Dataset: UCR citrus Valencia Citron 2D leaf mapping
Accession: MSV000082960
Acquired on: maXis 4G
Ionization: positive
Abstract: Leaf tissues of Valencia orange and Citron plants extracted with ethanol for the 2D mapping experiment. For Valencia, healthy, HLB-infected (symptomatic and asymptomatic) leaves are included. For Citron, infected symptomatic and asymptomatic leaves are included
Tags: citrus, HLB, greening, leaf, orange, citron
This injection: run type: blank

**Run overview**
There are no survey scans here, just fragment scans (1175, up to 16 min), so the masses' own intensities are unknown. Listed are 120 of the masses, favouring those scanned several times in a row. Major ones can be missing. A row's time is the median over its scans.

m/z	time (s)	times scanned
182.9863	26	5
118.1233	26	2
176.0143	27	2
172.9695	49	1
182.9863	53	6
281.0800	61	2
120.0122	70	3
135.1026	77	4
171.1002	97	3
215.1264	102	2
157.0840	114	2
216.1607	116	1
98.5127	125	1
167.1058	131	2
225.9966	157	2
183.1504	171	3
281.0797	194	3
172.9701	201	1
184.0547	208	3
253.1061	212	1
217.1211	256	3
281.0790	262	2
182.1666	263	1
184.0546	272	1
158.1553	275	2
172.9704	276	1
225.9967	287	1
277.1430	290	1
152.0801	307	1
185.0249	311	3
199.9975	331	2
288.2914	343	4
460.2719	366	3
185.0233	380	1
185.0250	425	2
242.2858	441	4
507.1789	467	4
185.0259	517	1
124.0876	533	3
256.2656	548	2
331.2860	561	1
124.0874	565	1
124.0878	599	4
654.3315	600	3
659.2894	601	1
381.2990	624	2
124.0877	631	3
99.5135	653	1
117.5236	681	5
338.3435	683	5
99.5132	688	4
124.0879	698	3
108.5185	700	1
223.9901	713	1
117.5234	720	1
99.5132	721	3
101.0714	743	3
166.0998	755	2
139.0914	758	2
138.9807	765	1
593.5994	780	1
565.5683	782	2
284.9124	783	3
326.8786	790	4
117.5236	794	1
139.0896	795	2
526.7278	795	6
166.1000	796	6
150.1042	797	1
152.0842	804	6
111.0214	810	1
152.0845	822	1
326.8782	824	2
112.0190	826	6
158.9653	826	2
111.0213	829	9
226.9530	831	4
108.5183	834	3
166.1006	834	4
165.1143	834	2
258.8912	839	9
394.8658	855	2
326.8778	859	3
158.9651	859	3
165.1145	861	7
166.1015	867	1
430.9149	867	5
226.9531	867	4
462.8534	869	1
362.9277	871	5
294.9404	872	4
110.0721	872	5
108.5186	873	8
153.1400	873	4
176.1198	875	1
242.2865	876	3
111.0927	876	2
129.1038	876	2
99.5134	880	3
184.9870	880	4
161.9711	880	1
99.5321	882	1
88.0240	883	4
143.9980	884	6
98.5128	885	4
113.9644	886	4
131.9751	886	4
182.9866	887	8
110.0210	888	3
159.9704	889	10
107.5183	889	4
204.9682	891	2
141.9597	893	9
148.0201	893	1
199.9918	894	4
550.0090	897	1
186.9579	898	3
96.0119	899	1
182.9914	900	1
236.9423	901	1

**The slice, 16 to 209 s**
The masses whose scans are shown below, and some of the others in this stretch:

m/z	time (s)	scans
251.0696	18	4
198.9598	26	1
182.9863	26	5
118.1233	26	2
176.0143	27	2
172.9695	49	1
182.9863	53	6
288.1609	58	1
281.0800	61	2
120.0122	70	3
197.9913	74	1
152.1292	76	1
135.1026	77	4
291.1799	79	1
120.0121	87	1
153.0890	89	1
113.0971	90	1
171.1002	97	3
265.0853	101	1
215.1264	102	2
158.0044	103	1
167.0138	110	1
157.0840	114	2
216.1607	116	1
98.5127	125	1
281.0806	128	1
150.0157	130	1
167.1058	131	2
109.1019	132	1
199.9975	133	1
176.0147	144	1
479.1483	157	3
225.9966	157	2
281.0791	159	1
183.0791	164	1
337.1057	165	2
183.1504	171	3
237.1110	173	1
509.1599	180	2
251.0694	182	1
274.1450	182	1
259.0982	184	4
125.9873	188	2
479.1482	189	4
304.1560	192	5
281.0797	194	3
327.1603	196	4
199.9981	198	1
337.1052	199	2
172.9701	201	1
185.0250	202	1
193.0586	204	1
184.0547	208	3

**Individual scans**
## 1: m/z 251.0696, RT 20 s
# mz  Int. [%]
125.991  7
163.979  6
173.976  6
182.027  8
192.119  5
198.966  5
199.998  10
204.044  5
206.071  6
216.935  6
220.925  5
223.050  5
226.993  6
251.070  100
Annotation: Ion formula probably C14H12NaO3+. Another ion of the same compound would help confirm this.

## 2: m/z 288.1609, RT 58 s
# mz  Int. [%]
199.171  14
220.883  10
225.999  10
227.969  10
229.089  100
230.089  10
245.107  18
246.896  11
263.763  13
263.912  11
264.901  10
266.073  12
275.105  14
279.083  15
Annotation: Neutral losses: C3H9N to 229.089.

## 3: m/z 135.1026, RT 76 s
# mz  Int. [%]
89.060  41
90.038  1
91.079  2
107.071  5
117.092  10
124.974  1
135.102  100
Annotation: [M+H]+ of C6H14O3, probably 2-(2-Ethoxyethoxy)ethanol, CCOCCOCCO. Likely class: Organooxygen compounds. This scan alone may not settle the call.
Annotated peaks: m/z 89.060 C4H9O2+ loss of C2H6O; m/z 107.071 C4H11O3+ loss of C2H4; m/z 135.102 precursor
Possible structures for C6H14O3 [M+H]+ (probability): 2-(2-Ethoxyethoxy)ethanol, CCOCCOCCO 75%; none of these 25%

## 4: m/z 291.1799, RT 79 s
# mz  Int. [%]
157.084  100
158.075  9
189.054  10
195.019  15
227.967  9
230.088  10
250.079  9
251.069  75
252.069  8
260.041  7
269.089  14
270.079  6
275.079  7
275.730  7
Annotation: Appears at about the same time as scan 3, and together they fit one molecule, C6H14O3, as [M+H]+ there and [2M+Na]+ here. So this ion is probably C12H28NaO6+.

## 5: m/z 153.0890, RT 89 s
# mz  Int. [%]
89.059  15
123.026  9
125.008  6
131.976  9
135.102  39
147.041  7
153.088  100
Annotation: Not annotated.

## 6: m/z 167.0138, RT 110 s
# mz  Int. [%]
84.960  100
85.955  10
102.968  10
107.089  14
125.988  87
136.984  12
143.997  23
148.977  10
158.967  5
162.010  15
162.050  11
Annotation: Probably not a sample metabolite as such: manganese adduct ion, MnC6H10NO+.

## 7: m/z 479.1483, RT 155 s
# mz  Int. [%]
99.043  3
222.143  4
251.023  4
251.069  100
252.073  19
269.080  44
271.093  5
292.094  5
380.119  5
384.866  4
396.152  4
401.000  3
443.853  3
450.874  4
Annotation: The ion is C28H24NaO6+. This scan alone may not settle the call.
Annotated peaks: m/z 271.093 C14H16NaO4+

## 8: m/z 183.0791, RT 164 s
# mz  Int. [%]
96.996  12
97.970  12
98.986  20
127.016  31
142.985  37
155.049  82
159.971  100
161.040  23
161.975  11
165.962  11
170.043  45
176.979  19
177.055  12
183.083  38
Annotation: The ion is C6H16O4P+. This scan alone may not settle the call. Some main peaks are unassigned, so the spectrum may be mixed.

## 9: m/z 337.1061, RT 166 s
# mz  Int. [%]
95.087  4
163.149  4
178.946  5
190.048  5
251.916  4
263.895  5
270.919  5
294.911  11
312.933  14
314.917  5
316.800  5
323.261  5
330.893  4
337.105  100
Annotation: Ion formula probably C18H18NaO5+. This scan alone may not settle the call.

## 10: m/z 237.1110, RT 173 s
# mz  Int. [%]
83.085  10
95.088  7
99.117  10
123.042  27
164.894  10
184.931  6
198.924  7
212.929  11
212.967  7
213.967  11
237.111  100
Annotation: Unassigned.

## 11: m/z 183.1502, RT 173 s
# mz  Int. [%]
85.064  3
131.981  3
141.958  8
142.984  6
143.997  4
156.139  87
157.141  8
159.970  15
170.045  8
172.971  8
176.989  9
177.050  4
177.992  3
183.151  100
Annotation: Ion C10H19N2O+, likely [M+H]+ of C10H18N2O; structure open. This scan alone may not settle the call.
Annotated peaks: m/z 156.139 C9H18NO+ loss of HCN; m/z 183.151 precursor

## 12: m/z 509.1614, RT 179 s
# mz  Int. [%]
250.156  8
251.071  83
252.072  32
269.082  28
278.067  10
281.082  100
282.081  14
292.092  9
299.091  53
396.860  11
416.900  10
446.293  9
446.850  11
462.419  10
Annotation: Candidate ion formulas, none certain: C19H29N2O14+ 0.11.

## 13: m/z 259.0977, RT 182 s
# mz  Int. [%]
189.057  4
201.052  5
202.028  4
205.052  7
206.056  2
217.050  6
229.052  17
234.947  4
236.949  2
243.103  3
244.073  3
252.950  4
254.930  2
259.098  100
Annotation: Ion formula probably C15H15O4+.

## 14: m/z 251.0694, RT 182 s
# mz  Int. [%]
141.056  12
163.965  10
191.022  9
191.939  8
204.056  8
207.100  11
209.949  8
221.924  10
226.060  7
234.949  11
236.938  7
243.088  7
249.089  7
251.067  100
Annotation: Ion formula probably C14H12NaO3+. Another ion of the same compound would help confirm this.

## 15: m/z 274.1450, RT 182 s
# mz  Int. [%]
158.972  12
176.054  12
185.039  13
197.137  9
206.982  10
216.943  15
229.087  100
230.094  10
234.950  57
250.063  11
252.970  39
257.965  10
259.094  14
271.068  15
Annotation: Ion formula probably C16H20NO3+. This scan alone may not settle the call. Some main peaks are unassigned, so the spectrum may be mixed.

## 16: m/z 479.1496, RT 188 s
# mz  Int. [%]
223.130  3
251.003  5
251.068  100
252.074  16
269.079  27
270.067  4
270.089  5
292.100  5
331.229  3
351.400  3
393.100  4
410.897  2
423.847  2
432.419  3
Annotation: Candidate ion formulas, none certain: C18H27N2O13+ 0.10.

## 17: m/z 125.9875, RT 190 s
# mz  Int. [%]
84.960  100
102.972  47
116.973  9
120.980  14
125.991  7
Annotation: Likely inorganic or metal-containing ion.

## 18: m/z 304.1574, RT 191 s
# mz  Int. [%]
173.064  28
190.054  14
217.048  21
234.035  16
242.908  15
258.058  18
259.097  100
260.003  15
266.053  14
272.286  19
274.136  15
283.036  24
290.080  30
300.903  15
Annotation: Ion formula probably C17H22NO4+. This scan alone may not settle the call. Some main peaks are unassigned, so the spectrum may be mixed.

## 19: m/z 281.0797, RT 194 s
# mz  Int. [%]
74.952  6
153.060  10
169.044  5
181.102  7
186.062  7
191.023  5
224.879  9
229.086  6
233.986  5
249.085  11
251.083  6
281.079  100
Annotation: Ion formula probably C15H14NaO4+. Another ion of the same compound would help confirm this.

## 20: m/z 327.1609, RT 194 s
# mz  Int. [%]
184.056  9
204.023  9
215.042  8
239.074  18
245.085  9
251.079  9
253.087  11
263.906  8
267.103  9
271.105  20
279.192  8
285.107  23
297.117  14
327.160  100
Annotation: The ion is C20H23O4+. This scan alone may not settle the call.

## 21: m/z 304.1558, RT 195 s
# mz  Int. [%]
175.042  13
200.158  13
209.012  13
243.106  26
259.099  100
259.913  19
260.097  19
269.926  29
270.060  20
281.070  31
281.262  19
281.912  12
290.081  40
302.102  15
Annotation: Ion formula probably C17H22NO4+. This scan alone may not settle the call. Some main peaks are unassigned, so the spectrum may be mixed.

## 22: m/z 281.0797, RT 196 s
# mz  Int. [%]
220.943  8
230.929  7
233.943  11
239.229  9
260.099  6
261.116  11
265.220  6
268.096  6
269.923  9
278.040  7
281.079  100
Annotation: The ion is C15H14NaO4+. Another ion of the same compound would help confirm this.

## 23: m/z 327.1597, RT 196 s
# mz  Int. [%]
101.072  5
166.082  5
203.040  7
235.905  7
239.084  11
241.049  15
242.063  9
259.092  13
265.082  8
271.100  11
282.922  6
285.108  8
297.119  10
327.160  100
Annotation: Ion formula probably C20H23O4+. This scan alone may not settle the call.

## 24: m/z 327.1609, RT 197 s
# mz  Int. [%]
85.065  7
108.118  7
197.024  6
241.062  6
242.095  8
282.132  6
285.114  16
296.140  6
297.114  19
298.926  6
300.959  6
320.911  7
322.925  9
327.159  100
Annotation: The ion is C20H23O4+. This scan alone may not settle the call.

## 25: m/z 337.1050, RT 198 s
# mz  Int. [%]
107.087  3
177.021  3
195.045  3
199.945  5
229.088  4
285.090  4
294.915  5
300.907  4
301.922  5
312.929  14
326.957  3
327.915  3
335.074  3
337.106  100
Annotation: Ion formula probably C20H17O5+. This scan alone may not settle the call.

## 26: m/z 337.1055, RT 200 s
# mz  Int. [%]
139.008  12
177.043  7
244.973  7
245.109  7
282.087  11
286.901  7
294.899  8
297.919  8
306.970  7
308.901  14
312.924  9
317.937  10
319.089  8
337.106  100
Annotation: Ion formula probably C20H17O5+. This scan alone may not settle the call.

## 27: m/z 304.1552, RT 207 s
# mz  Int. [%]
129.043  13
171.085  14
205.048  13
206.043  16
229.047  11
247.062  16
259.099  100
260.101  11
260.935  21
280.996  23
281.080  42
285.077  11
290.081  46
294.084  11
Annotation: Ion formula probably C17H22NO4+. This scan alone may not settle the call. Some main peaks are unassigned, so the spectrum may be mixed.

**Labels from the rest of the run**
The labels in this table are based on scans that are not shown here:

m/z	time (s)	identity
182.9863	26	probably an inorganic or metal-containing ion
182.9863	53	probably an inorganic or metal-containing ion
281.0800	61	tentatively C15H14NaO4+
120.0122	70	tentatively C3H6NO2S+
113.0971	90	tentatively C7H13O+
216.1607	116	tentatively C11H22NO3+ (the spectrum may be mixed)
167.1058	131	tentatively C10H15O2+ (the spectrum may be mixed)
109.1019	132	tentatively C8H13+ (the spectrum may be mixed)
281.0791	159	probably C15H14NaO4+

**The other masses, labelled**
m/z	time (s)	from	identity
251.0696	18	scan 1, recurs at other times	tentatively C14H12NaO3+ (perhaps background, or a peak's tail)
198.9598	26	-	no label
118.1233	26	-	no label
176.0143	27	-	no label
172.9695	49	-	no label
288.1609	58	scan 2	no label
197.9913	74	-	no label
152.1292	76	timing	probably [M+NH4]+ of the molecule that gives 135.1026 (likely 2-(2-Ethoxyethoxy)ethanol), usually a lab contaminant
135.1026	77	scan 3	likely 2-(2-Ethoxyethoxy)ethanol, C6H14O3 [M+H]+, usually a lab contaminant
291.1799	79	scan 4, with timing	probably [2M+Na]+ of the molecule that gives 135.1026 (likely 2-(2-Ethoxyethoxy)ethanol), usually a lab contaminant
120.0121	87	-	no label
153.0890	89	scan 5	no label
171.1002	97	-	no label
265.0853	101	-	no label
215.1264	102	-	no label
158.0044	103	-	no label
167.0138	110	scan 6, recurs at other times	probably a manganese adduct ion (perhaps background, or a peak's tail)
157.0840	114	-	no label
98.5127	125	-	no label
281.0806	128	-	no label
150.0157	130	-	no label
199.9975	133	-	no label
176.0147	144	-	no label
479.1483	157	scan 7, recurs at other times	probably C28H24NaO6+ (perhaps background, or a peak's tail)
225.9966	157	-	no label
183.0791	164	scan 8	probably C6H16O4P+ (the spectrum may be mixed)
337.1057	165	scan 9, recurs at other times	tentatively C18H18NaO5+ (perhaps background, or a peak's tail)
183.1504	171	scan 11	probably C10H18N2O [M+H]+
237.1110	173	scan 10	no label
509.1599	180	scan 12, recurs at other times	no label (perhaps background, or a peak's tail)
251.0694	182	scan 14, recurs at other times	tentatively C14H12NaO3+ (perhaps background, or a peak's tail)
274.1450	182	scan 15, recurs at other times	tentatively C16H20NO3+ (the spectrum may be mixed) (perhaps background, or a peak's tail)
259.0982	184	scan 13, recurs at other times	tentatively C15H15O4+ (perhaps background, or a peak's tail)
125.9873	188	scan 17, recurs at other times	probably an inorganic or metal-containing ion (perhaps background, or a peak's tail)
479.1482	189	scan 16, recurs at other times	no label (perhaps background, or a peak's tail)
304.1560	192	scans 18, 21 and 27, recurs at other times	tentatively C17H22NO4+ (the spectrum may be mixed) (perhaps background, or a peak's tail)
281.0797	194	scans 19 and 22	tentatively C15H14NaO4+
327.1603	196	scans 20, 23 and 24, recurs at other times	probably C20H23O4+ (perhaps background, or a peak's tail)
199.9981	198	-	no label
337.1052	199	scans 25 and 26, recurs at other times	tentatively C20H17O5+ (perhaps background, or a peak's tail)
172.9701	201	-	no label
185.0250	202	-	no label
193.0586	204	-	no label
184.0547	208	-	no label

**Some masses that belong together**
- At 77 s, 3 masses probably come from one molecule, likely 2-(2-Ethoxyethoxy)ethanol (C6H14O3), usually a lab contaminant: 135.1026 [M+H]+, 152.1292 [M+NH4]+ and 291.1799 [2M+Na]+.